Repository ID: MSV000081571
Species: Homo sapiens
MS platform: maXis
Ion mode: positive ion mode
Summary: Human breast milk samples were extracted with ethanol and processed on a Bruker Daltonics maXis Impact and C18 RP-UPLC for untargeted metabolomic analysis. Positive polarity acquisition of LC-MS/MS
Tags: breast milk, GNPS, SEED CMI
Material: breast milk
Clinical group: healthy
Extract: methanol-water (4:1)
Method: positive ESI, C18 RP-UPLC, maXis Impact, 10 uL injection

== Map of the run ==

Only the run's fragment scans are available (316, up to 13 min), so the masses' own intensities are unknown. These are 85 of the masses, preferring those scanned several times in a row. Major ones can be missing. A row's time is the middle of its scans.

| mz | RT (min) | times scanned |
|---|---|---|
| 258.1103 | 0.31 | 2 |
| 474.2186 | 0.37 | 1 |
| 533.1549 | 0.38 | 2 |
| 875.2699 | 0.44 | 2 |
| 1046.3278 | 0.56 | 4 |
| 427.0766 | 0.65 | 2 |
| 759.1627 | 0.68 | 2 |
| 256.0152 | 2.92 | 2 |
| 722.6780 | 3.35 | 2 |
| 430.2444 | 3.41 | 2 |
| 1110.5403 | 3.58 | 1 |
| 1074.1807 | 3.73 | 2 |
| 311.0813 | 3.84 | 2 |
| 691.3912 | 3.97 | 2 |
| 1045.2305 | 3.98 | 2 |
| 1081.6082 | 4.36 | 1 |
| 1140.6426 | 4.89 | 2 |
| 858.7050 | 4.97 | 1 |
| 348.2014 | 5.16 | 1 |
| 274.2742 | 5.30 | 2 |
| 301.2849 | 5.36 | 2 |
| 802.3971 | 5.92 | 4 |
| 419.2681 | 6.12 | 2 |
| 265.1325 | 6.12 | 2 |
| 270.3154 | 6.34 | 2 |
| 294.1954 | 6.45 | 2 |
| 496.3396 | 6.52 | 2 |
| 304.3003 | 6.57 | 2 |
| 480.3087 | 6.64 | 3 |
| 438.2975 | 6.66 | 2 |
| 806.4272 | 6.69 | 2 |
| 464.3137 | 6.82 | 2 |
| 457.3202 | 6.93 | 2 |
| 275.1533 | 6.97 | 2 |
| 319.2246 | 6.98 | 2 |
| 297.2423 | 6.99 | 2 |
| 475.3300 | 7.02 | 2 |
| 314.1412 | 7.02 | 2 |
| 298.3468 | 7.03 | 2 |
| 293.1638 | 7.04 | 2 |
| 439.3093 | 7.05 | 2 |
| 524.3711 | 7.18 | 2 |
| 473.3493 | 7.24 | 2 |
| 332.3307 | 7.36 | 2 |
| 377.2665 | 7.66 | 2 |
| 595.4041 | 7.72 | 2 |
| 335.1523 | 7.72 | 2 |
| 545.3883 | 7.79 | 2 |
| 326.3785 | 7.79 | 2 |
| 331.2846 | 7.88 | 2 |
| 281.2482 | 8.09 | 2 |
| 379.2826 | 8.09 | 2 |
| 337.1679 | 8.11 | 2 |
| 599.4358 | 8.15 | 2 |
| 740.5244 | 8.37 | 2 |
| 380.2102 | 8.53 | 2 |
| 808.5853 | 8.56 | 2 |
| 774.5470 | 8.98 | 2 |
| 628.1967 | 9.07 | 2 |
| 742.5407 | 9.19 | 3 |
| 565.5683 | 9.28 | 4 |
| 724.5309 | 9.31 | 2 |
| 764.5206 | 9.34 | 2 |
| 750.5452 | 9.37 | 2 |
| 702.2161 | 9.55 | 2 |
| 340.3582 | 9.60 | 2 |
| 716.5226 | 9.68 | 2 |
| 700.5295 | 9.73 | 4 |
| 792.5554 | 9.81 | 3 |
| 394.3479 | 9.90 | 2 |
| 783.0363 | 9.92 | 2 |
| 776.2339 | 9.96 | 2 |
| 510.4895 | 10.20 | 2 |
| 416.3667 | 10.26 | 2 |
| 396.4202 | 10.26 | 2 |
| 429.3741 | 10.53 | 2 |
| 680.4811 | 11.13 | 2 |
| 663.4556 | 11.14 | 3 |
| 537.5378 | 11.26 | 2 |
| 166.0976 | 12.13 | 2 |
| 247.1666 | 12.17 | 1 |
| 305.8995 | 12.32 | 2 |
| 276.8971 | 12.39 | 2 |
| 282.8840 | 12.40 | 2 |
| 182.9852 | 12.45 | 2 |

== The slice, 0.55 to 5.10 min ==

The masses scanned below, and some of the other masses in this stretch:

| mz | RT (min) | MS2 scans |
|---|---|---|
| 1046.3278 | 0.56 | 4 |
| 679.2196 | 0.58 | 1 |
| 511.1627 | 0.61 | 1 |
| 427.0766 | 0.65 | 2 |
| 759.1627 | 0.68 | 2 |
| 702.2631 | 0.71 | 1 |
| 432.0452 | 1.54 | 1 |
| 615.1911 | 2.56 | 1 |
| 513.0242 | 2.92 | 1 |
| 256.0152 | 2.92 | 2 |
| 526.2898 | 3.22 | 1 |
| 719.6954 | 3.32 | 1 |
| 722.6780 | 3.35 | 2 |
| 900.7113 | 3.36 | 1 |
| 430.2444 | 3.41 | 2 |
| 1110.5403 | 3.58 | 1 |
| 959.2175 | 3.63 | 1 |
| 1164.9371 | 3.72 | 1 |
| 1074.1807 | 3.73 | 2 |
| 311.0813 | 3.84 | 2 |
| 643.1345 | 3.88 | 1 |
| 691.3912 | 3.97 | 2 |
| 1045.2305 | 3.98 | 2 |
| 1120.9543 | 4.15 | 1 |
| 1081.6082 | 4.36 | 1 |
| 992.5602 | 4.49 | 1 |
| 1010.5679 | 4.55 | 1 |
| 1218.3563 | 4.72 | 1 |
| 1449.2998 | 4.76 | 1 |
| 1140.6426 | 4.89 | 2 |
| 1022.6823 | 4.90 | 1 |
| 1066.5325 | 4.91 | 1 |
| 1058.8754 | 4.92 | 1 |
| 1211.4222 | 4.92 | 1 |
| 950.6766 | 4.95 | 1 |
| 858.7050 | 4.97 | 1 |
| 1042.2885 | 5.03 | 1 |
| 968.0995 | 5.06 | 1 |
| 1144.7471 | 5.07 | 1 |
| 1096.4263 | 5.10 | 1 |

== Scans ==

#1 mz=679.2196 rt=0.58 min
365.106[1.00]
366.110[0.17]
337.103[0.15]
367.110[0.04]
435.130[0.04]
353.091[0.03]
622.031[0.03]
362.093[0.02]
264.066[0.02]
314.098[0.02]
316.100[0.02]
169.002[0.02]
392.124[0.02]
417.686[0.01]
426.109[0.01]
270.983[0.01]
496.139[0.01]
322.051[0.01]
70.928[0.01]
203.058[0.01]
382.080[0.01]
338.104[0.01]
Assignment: Formula candidates: C27H39N2O18+, score 0.34.

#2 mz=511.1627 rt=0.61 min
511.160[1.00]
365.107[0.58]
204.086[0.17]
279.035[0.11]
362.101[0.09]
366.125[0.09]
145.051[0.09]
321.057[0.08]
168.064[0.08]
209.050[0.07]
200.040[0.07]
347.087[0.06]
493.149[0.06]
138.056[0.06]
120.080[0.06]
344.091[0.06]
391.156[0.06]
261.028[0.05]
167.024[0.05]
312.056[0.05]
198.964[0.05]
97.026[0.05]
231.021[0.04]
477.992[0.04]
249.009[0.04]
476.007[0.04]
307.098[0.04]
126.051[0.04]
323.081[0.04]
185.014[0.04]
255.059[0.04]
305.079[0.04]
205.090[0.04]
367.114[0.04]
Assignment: By mass alone: 120.080 C8H10N+. Formula candidates: C22H25F2N4O8+, score 0.16.

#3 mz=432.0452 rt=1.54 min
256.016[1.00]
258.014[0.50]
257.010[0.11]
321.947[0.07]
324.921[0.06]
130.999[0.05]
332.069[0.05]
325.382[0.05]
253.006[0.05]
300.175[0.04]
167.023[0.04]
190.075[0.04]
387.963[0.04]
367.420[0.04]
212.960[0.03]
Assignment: Not annotated.

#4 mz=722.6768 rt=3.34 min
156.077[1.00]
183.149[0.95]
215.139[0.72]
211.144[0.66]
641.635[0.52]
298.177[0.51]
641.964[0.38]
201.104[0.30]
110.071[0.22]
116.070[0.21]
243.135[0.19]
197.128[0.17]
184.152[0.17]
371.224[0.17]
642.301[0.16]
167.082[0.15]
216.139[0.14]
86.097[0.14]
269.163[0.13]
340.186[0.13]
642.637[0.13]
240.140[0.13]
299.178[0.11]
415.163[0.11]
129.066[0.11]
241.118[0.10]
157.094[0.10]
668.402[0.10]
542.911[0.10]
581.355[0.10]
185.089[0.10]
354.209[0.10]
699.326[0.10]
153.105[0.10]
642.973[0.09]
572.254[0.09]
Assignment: By mass alone: 129.066 C5H9N2O2+, 110.071 C5H8N3+. Formula candidates: C44H88N3O4+, score 0.44.

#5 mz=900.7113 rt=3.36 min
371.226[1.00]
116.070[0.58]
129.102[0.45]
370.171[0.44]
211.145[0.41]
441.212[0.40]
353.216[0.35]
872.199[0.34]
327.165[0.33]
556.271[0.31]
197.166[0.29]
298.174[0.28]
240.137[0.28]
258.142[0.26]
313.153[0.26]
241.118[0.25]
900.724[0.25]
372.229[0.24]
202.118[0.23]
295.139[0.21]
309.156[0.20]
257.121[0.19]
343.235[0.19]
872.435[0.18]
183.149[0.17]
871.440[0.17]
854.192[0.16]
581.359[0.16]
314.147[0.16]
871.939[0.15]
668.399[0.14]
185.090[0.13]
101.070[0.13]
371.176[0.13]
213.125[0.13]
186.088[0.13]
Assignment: Tentative composition C58H94NO6+. This scan alone may not settle the call.

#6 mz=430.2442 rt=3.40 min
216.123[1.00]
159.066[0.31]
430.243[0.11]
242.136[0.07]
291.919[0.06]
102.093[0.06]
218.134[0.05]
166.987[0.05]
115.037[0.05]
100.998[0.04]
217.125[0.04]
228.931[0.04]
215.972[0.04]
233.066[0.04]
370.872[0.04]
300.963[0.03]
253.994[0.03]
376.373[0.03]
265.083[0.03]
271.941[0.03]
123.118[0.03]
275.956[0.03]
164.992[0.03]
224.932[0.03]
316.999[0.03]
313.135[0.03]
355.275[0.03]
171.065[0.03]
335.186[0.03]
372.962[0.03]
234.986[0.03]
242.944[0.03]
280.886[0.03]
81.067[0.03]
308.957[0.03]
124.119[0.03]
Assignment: Tentative composition C21H36NO8+. This scan alone may not settle the call.
Peak formulas, by exact mass:
- 430.243: precursor
- 216.123: C10H18NO4+
- 159.066: C7H11O4+

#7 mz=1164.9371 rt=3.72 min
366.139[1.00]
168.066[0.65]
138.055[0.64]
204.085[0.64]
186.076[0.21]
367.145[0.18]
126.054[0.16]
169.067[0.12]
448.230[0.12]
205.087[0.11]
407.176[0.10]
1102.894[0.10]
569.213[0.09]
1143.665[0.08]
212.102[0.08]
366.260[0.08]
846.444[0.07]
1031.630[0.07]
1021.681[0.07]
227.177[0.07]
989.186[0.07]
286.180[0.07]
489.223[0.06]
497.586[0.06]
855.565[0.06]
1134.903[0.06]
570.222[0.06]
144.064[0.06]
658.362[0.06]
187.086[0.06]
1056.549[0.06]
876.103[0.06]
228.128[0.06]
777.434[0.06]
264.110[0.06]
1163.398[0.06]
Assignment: By mass alone: 168.066 C8H10NO3+, 138.055 C7H8NO2+.

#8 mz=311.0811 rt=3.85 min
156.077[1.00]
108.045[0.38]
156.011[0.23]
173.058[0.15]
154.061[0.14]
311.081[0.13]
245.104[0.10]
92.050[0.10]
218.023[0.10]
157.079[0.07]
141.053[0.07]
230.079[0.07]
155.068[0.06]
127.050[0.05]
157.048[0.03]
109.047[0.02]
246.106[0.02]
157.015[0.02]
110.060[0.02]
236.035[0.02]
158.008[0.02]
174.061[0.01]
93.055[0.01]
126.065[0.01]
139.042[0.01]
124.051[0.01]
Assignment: Likely Sulfadimethoxine, COc1cc(NS(=O)(=O)c2ccc(N)cc2)nc(OC)n1 (C12H14N4O4S, [M+H]+). Likely class: Benzene and substituted derivatives.
Structure candidates for C12H14N4O4S [M+H]+, most likely first:
- Sulfadimethoxine, COc1cc(NS(=O)(=O)c2ccc(N)cc2)nc(OC)n1: 0.78
- sulphamoprine, COc1cc(OC)nc(NS(=O)(=O)c2ccc(N)cc2)n1: 0.09
- Sulfadoxine, COc1ncnc(NS(=O)(=O)c2ccc(N)cc2)c1OC: 0.05
- not listed: 0.08
Peak formulas, by exact mass:
- 311.081: precursor
- 245.104: C12H13N4O2+ (H2O2S lost)
- 218.023: C6H8N3O4S+ (C6H7N lost)
- 173.058: C9H7N3O+•
- 156.077: C6H10N3O2+
- 156.011: C6H6NO2S+
- 154.061: C6H8N3O2+
- 127.050: C5H7N2O2+
- 108.045: C6H6NO+
- 92.050: C6H6N+

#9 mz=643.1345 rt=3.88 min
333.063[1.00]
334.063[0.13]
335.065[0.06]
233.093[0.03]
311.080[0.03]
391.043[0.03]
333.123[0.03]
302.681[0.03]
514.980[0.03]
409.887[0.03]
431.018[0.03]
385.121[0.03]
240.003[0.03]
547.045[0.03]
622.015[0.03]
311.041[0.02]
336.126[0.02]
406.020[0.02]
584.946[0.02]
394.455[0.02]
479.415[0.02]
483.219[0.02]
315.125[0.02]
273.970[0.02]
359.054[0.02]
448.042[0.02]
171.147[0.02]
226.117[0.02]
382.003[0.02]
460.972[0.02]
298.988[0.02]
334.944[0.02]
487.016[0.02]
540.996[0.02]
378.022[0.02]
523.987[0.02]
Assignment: Tentative composition C24H28N8NaO8S2+.

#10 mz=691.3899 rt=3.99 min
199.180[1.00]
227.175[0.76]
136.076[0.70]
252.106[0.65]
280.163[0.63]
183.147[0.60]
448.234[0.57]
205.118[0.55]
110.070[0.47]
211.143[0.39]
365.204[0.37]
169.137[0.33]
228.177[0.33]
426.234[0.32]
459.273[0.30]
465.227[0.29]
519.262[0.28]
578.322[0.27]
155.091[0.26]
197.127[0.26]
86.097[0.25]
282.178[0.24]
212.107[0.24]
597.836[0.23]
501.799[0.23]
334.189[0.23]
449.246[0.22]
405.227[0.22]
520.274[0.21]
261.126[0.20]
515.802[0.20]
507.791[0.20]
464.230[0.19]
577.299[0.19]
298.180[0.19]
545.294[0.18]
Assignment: By mass alone: 136.076 C8H10NO+, 86.097 C5H12N+.

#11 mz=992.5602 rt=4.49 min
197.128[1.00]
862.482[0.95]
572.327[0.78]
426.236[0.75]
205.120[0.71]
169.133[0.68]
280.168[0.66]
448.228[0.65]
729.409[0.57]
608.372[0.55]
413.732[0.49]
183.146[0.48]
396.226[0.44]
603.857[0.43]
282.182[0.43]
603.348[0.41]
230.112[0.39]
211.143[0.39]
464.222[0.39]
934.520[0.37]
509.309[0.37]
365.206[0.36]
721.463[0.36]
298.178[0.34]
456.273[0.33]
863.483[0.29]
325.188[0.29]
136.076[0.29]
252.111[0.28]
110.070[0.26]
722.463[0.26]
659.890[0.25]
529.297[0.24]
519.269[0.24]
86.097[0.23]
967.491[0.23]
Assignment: By mass alone: 136.076 C8H10NO+, 86.097 C5H12N+.

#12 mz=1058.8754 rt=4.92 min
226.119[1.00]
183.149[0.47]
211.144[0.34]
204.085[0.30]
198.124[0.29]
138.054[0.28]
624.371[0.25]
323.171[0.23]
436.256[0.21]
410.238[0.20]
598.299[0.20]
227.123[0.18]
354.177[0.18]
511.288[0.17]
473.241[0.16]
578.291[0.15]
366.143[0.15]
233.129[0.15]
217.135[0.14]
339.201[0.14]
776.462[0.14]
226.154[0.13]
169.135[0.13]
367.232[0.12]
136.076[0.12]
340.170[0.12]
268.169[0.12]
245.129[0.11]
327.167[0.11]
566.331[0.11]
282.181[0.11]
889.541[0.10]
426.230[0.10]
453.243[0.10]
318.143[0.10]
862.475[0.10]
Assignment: By mass alone: 136.076 C8H10NO+.

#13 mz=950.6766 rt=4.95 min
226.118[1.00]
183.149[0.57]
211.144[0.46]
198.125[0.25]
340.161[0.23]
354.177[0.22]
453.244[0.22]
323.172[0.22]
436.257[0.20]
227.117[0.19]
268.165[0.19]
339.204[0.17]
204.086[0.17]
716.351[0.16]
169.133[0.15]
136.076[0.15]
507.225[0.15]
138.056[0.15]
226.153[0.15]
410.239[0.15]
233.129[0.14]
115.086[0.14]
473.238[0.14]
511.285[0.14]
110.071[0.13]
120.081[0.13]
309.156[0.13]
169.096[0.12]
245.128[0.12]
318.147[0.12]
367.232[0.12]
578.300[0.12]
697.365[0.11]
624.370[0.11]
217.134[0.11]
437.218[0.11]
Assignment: By mass alone: 136.076 C8H10NO+, 120.081 C8H10N+, 110.071 C5H8N3+.

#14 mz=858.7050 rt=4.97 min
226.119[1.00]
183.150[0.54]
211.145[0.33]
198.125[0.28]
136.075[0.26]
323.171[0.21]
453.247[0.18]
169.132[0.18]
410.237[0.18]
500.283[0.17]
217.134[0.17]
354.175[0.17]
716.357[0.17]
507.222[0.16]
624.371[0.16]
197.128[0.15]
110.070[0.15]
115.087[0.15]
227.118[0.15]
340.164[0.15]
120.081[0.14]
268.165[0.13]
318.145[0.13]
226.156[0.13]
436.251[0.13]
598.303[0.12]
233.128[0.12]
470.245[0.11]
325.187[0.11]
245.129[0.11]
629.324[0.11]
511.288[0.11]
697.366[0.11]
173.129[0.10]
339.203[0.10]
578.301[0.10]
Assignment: By mass alone: 120.081 C8H10N+, 115.087 C5H11N2O+.

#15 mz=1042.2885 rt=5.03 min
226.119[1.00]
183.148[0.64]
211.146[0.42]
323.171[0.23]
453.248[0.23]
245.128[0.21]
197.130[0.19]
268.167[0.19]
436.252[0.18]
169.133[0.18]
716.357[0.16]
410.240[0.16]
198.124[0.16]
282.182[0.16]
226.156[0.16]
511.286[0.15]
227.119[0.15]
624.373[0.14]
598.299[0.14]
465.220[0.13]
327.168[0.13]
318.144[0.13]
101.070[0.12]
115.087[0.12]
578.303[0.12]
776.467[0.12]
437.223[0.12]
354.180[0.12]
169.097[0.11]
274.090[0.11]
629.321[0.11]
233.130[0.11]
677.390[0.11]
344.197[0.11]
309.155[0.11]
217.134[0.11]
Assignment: By mass alone: 169.097 C8H13N2O2+, 115.087 C5H11N2O+.

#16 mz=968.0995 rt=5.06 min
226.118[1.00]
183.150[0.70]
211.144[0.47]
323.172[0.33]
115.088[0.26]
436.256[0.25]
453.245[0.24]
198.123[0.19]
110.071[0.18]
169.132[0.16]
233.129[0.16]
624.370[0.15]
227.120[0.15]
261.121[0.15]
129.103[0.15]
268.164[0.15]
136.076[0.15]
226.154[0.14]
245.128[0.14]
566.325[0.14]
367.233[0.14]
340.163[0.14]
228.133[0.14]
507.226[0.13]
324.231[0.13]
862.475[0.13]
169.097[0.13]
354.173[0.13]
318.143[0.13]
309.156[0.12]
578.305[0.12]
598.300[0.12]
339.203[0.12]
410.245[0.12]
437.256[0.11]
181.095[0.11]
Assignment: By mass alone: 136.076 C8H10NO+, 129.103 C6H13N2O+, 110.071 C5H8N3+.

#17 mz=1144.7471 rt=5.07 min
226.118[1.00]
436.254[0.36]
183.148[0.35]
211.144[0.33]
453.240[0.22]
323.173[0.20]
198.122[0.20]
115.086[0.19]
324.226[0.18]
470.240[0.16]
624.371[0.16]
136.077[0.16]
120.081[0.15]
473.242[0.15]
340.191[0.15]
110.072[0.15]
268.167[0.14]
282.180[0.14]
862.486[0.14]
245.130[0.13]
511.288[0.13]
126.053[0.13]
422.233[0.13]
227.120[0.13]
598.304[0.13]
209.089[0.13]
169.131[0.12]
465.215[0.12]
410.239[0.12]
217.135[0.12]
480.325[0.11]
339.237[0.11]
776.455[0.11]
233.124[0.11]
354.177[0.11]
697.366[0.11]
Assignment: By mass alone: 120.081 C8H10N+, 115.086 C5H11N2O+.

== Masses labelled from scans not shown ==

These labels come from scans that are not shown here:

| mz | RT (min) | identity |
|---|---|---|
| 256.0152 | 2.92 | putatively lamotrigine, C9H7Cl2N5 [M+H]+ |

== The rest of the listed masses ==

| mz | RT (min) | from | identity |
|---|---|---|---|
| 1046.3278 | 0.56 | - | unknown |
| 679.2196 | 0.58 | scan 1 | unknown |
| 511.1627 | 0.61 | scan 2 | unknown |
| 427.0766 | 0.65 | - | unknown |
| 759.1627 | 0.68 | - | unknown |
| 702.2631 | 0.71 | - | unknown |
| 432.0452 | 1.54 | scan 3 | unknown |
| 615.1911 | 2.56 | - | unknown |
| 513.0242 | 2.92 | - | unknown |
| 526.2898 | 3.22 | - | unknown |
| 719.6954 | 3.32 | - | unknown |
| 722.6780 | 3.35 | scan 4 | unknown |
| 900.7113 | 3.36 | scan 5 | tentatively C58H94NO6+ |
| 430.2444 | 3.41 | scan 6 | tentatively C21H36NO8+ |
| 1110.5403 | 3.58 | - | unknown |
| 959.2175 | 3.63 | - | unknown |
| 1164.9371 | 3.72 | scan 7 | unknown |
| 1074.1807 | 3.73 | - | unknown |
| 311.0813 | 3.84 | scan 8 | likely Sulfadimethoxine, C12H14N4O4S [M+H]+, often an added standard |
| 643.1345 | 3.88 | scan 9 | tentatively C24H28N8NaO8S2+ |
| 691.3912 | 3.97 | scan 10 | unknown |
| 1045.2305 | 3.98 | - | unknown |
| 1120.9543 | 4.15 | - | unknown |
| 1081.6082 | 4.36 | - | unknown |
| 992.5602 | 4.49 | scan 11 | unknown |
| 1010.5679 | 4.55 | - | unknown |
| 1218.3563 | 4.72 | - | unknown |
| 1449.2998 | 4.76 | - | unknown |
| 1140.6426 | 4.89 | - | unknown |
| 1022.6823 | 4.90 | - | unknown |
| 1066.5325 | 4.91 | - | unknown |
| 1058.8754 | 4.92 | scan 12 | unknown |
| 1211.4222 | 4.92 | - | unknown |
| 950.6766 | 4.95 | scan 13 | unknown |
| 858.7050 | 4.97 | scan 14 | unknown |
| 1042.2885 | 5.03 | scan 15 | unknown |
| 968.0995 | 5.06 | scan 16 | unknown |
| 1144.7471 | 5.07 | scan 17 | unknown |
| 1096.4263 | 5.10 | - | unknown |